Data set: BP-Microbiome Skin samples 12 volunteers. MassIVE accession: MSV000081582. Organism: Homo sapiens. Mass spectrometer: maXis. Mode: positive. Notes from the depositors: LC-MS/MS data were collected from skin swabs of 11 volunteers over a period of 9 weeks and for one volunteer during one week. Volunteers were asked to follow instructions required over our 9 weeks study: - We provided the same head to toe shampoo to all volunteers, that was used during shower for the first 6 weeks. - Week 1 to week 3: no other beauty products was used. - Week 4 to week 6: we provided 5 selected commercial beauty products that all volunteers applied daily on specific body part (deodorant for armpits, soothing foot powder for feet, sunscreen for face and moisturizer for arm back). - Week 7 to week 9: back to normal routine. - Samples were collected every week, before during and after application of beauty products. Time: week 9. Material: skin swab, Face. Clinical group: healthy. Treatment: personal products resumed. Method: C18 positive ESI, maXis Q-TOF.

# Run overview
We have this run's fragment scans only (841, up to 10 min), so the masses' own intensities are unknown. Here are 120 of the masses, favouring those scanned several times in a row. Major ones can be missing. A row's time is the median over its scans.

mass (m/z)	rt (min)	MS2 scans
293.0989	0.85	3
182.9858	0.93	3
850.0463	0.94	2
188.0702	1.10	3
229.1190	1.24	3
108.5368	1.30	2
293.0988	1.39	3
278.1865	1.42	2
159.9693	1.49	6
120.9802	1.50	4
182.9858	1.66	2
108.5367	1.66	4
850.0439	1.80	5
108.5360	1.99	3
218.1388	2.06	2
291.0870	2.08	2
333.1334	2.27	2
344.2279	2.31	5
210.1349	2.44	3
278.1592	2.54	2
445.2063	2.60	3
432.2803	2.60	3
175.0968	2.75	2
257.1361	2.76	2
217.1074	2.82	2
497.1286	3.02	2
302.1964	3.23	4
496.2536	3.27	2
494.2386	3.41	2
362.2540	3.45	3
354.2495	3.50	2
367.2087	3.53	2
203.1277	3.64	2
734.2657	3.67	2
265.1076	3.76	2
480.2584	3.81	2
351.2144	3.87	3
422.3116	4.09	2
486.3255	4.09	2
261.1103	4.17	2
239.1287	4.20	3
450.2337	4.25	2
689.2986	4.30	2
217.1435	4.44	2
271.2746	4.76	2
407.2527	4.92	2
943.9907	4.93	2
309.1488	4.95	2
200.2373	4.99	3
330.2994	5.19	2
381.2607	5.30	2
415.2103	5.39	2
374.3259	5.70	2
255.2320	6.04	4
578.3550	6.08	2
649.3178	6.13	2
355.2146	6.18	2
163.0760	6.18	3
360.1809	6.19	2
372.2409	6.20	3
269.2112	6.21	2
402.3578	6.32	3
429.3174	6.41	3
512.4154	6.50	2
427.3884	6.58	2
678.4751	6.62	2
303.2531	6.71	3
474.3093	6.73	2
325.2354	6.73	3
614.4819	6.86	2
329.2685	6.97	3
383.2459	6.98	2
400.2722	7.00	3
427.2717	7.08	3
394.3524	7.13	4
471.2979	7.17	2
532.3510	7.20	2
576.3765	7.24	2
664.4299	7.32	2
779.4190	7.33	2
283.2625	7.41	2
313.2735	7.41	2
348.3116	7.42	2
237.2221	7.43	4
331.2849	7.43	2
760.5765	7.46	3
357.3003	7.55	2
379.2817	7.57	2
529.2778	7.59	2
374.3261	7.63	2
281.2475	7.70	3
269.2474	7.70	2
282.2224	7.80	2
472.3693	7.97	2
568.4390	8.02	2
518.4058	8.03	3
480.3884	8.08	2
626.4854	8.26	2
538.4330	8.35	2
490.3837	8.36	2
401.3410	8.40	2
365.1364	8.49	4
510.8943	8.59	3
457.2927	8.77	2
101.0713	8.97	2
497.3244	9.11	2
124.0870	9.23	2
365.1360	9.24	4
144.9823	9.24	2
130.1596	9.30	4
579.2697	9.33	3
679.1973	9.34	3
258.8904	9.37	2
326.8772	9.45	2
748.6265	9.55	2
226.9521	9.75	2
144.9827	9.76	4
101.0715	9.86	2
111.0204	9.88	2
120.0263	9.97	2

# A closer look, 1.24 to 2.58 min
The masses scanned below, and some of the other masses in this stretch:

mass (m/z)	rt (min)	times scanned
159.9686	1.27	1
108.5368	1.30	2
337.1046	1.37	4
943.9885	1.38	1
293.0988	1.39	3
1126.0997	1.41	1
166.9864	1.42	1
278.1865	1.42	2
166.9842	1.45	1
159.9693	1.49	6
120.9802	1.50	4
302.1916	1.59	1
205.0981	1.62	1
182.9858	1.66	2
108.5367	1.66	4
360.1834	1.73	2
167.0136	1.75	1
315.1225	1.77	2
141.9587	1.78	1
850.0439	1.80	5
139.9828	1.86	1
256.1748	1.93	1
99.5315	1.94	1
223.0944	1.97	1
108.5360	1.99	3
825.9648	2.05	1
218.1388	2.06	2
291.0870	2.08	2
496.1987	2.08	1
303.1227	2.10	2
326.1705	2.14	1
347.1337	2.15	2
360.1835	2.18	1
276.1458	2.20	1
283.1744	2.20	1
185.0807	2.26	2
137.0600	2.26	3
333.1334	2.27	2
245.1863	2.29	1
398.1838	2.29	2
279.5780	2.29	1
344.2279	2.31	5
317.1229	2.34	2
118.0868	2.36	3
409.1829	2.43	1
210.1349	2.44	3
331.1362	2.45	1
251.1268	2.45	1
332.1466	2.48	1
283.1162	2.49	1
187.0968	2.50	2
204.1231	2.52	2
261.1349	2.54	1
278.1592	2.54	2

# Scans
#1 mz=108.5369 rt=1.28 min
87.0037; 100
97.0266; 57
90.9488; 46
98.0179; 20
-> Reads as inorganic or metal-containing ion. A better scan would help confirm this.

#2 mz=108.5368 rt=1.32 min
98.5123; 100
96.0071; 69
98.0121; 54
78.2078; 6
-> Reads as inorganic or metal-containing ion. A better scan would help confirm this.

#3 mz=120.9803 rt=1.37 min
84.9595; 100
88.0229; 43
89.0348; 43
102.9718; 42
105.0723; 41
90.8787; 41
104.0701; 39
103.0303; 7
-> Neutral losses: 2 H2O to 84.9595.

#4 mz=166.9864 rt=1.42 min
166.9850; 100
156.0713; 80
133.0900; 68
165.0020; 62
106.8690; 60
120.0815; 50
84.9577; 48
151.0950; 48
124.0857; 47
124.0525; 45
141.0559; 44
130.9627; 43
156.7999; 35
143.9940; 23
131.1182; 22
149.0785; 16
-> Reads as inorganic or metal-containing ion. A better scan would help confirm this.

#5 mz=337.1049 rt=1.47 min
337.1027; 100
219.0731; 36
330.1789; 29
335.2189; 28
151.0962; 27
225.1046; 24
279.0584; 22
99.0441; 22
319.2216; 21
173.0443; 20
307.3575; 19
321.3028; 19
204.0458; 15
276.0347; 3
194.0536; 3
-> Ion formula probably C18H18NaO5+. This ion alone may not settle the call. Much of the strong signal is not assigned to this ion.

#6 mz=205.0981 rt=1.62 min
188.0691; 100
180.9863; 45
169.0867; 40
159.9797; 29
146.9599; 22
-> Ion formula probably C11H13N2O2+. Much of the strong signal is not assigned to this ion.

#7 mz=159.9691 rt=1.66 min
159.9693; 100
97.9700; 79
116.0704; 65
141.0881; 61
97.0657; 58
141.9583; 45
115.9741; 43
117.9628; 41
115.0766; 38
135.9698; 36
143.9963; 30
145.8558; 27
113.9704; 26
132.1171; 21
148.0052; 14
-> Ion formula probably C4H2NO4S+. A better scan would help confirm this. Much of the strong signal is not assigned to this ion.

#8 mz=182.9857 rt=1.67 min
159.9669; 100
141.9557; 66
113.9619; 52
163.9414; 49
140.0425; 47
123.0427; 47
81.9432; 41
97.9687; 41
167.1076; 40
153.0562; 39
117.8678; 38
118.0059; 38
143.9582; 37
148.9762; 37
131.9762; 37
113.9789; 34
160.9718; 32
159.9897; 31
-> Reads as inorganic or metal-containing ion. A better scan would help confirm this.

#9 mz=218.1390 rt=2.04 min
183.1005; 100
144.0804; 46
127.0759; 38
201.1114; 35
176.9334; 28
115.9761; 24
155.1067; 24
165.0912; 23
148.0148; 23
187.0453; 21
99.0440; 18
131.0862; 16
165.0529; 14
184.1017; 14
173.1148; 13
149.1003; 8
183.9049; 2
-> Ion C10H20NO4+, likely [M+NH4]+ of C10H16O4; structure open.
Ranked candidates for C10H16O4 [M+NH4]+:
- 6,9-dioxo-decanoic acid, CC(=O)CCC(=O)CCCCC(=O)O, p=22%
- none of these, p=78%
Peak assignments:
- 99.0440 C5H7O2+
- 127.0759 C7H11O2+ loss of C3H9NO2
- 155.1067 C9H15O2+ loss of CH5NO2
- 165.0912 C10H13O2+ loss of 2 H2O + NH3
- 183.1005 C10H15O3+ loss of H2O + NH3
- 201.1114 C10H17O4+ loss of NH3

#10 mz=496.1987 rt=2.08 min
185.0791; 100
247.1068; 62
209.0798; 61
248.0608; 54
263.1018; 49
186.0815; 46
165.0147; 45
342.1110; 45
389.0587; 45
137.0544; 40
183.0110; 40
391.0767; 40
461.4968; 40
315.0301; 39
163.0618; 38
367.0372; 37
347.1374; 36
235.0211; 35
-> Ion formula probably C20H34NO13+. A better scan would help confirm this. Much of the strong signal is not assigned to this ion.

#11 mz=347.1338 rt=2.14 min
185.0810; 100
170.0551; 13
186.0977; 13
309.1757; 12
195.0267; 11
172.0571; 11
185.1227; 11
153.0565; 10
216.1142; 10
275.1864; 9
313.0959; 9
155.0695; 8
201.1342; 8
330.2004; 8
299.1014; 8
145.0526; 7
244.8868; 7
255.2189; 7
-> Ion C15H23O9+, likely [M+H]+ of C15H22O9; structure open.
Peak assignments:
- 155.0695 C8H11O3+
- 185.0810 C9H13O4+

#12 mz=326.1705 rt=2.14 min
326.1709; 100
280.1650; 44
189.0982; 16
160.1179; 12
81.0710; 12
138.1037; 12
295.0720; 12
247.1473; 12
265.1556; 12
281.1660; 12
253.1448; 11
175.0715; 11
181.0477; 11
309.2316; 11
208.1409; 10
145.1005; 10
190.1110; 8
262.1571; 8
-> Ion C15H24N3O5+, likely [M+H]+ of C15H23N3O5; structure open. Class: Carboxylic acids and derivatives. A better scan would help confirm this.
Ranked candidates for C15H23N3O5 [M+H]+:
- O=C(O)CCCCCCCC(=O)NC(Cc1cnc[nH]1)C(=O)O (in silico), p=14%
- none of these, p=86%
Peak assignments:
- 81.0710 C6H9+
- 145.1005 C11H13+
- 175.0715 C6H11N2O4+
- 253.1448 C14H21O4+ loss of CH3N3O
- 262.1571 C14H20N3O2+ loss of CH2O2 + H2O
- 265.1556 C14H21N2O3+ loss of CH3NO2
- 280.1650 C14H22N3O3+ loss of CH2O2
- 326.1709 C15H24N3O5+ precursor

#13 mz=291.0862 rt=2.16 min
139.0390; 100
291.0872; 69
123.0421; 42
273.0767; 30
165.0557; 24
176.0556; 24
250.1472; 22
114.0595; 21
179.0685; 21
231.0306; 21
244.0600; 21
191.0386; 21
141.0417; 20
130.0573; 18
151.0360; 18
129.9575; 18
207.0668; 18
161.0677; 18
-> Composition C15H15O6+; not identified further. Much of the strong signal is not assigned to this ion.

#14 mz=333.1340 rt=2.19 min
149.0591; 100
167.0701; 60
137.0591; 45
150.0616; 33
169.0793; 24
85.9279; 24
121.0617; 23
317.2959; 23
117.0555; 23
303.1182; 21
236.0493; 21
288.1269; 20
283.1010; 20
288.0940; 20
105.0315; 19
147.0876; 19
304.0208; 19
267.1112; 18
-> Ion formula probably C18H21O6+. Much of the strong signal is not assigned to this ion.

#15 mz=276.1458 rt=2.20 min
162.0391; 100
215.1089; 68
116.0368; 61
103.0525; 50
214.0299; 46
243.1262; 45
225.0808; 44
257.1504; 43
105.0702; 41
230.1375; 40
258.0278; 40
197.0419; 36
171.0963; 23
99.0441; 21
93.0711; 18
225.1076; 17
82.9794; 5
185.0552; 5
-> Ion formula probably C12H22NO6+. A better scan would help confirm this. Much of the strong signal is not assigned to this ion.

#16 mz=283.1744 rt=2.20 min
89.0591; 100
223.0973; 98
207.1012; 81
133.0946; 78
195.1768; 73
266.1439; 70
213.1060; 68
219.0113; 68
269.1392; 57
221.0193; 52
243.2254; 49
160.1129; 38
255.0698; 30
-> Composition C12H27O7+; not identified further. A better scan would help confirm this. Much of the strong signal is not assigned to this ion.

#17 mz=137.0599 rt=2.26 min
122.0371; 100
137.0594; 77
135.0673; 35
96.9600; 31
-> Ion C8H9O2+, likely [M+H]+ of C8H8O2; structure open.
Ranked candidates for C8H8O2 [M+H]+:
- 4,5-dimethyl-7-oxabicyclo[4.1.0]hepta-1(6),2,4-trien-3-ol, Cc1c(O)cc2c(c1C)O2, p=4%
- 2-methoxy-4-methylcyclohexa-1,3-dien-5-yn-1-ol, COc1cc(C)c#cc1O, p=3%
- 1,6-dimethoxycyclohexa-1,2,3,5-tetraene, COC1=C=C=CC=C1OC, p=3%
- none of these, p=90%

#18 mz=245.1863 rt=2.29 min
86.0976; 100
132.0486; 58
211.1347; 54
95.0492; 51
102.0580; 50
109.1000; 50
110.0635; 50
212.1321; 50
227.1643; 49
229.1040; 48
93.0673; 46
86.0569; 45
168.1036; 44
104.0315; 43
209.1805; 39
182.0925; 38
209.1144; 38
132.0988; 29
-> Ion formula probably C12H25N2O3+. A better scan would help confirm this. Much of the strong signal is not assigned to this ion.

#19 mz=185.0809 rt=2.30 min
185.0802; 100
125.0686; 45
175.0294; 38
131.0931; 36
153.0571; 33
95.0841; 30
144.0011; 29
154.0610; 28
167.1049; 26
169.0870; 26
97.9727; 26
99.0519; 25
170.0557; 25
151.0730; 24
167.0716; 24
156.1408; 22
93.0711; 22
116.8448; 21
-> Ion formula probably C9H13O4+. A better scan would help confirm this. Much of the strong signal is not assigned to this ion.

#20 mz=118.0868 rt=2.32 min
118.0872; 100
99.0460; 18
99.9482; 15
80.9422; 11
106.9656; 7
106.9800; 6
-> Ion formula probably C5H12NO2+. A better scan would help confirm this.

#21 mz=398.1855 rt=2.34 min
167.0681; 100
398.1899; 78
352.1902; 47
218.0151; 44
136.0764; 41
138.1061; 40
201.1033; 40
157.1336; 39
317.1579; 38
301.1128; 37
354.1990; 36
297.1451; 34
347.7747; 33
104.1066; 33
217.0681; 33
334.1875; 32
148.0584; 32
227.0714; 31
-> Small ions: 136.0764 C8H10NO+, 104.1066 C5H14NO+. Often a marker: 136.0764 (tyrosine immonium), 104.1066 (choline); isomers are possible.

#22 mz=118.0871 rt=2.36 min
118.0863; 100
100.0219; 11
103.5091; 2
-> Composition C5H12NO2+; not identified further. A better scan would help confirm this.

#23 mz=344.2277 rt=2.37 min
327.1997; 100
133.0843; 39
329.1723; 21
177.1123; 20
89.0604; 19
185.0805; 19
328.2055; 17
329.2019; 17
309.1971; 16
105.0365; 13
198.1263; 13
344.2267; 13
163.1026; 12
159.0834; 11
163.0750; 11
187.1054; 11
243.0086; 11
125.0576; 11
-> Best structure, with high confidence: heptaethylene glycol, OCCOCCOCCOCCOCCOCCOCCO (C14H30O8, [M+NH4]+). Class: Organooxygen compounds. A better scan would help confirm this.
Ranked candidates for C14H30O8 [M+NH4]+:
- heptaethylene glycol, OCCOCCOCCOCCOCCOCCOCCO, p=91%
- none of these, p=9%
Peak assignments:
- 89.0604 C4H9O2+ (piece *CCOCCO)
- 133.0843 C6H13O3+ (piece *CCOCCOCCO)
- 163.0750 C10H11O2+
- 177.1123 C8H17O4+ (piece *CCOCCOCCOCCO)
- 185.0805 C9H13O4+
- 327.1997 C14H31O8+ loss of NH3
- 344.2267 C14H34NO8+ precursor

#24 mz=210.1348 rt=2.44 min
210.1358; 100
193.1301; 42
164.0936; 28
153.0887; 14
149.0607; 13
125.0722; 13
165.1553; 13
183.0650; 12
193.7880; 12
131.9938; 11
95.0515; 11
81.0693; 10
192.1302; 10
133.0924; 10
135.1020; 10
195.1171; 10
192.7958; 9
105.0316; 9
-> Ion formula probably C9H16N5O+.

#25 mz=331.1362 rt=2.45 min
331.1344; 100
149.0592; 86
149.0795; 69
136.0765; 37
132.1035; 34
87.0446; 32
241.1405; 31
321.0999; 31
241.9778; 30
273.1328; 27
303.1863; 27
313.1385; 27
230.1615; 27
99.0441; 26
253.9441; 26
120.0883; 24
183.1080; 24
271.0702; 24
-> Small ions: 136.0765 C8H10NO+, 87.0446 C4H7O2+. Often a marker: 136.0765 (tyrosine immonium); isomers are possible.

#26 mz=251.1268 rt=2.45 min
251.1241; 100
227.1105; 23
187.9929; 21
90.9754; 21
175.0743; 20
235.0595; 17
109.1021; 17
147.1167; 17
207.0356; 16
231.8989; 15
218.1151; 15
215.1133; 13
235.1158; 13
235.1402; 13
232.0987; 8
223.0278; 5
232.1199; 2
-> Ion formula probably C12H20NaO4+. A better scan would help confirm this.

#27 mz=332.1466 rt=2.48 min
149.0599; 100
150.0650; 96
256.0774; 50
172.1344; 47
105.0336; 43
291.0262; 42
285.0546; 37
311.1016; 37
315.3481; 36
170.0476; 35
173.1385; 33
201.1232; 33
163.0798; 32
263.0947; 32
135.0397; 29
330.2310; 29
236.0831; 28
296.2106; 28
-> Ion formula probably C18H22NO5+. A better scan would help confirm this. Much of the strong signal is not assigned to this ion.

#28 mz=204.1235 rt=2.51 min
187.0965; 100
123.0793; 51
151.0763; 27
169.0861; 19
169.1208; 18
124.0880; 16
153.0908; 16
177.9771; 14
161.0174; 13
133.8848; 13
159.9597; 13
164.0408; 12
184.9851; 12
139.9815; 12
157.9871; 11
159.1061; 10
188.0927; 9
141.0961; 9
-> Ion formula probably C9H18NO4+.
Peak assignments:
- 123.0793 C8H11O+
- 151.0763 C9H11O2+ loss of 2 H2O + NH3
- 169.0861 C9H13O3+ loss of H2O + NH3
- 187.0965 C9H15O4+ loss of NH3
- 188.0927 C8H14NO4+ loss of CH4

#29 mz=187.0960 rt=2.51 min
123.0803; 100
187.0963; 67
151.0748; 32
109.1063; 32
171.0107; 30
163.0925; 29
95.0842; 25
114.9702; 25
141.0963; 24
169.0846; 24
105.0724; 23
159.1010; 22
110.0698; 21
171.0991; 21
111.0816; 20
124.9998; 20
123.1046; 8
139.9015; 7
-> Composition C9H15O4+; not identified further. A better scan would help confirm this.

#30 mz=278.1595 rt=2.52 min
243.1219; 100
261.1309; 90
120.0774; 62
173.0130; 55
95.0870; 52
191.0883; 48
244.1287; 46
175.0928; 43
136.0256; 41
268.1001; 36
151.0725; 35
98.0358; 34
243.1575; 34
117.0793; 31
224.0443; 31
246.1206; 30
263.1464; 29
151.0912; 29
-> Neutral losses: NH3 to 261.1309, H2O + NH3 to 243.1219. Tentative formulas, best first: C12H24NO6+, score 0.34.

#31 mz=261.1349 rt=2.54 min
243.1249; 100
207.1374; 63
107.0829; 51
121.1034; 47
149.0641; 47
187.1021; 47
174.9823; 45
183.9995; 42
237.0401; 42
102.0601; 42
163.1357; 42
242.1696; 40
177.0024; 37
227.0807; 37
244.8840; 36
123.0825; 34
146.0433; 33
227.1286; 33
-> Neutral losses: H2O to 243.1249.

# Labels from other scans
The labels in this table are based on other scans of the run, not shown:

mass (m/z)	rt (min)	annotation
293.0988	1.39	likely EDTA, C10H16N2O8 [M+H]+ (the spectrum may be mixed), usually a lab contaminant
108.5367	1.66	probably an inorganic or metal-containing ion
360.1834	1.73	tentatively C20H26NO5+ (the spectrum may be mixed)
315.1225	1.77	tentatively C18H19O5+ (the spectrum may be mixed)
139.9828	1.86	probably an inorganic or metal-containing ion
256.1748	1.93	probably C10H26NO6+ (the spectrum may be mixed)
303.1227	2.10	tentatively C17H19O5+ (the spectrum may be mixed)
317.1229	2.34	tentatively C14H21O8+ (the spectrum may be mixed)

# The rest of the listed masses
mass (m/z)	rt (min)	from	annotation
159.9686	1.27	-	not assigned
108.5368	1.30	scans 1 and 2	probably an inorganic or metal-containing ion
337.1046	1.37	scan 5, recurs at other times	tentatively C18H18NaO5+ (the spectrum may be mixed) (perhaps background, or a peak's tail)
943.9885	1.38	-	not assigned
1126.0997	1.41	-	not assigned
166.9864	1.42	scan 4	probably an inorganic or metal-containing ion
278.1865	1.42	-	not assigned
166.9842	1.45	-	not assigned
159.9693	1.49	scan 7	tentatively C4H2NO4S+ (the spectrum may be mixed)
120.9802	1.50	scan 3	not assigned
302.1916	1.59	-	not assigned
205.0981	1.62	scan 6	tentatively C11H13N2O2+ (the spectrum may be mixed)
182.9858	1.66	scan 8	probably an inorganic or metal-containing ion
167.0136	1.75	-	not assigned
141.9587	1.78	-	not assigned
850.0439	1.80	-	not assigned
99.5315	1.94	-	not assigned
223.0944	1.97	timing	probably [M+Na]+ of the molecule that gives 218.1388 (C10H16O4)
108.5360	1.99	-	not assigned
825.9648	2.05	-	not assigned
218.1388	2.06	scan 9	probably C10H16O4 [M+NH4]+
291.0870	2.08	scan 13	probably C15H15O6+ (the spectrum may be mixed)
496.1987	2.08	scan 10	tentatively C20H34NO13+ (the spectrum may be mixed)
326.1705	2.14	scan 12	probably C15H23N3O5 [M+H]+
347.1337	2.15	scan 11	probably C15H22O9 [M+H]+
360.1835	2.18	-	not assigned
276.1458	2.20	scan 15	tentatively C12H22NO6+ (the spectrum may be mixed)
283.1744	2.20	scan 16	probably C12H27O7+ (the spectrum may be mixed)
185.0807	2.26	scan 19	tentatively C9H13O4+ (the spectrum may be mixed)
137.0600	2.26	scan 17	probably C8H8O2 [M+H]+
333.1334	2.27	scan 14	tentatively C18H21O6+ (the spectrum may be mixed)
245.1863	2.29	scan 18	tentatively C12H25N2O3+ (the spectrum may be mixed)
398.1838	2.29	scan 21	not assigned
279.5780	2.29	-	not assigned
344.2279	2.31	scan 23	likely heptaethylene glycol, C14H30O8 [M+NH4]+, usually a lab contaminant
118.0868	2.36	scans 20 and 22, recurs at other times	tentatively C5H12NO2+ (perhaps background, or a peak's tail)
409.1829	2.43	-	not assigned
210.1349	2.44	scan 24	tentatively C9H16N5O+
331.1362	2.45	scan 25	not assigned
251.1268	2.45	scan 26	tentatively C12H20NaO4+
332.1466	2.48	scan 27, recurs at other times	tentatively C18H22NO5+ (the spectrum may be mixed) (perhaps background, or a peak's tail)
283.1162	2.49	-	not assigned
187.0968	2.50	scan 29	probably C9H15O4+
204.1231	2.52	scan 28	tentatively C9H18NO4+
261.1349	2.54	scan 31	not assigned
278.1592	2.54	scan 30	not assigned

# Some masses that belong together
- At 2.06 min, 2 masses probably come from one molecule, C10H16O4: 218.1388 [M+NH4]+ and 223.0944 [M+Na]+.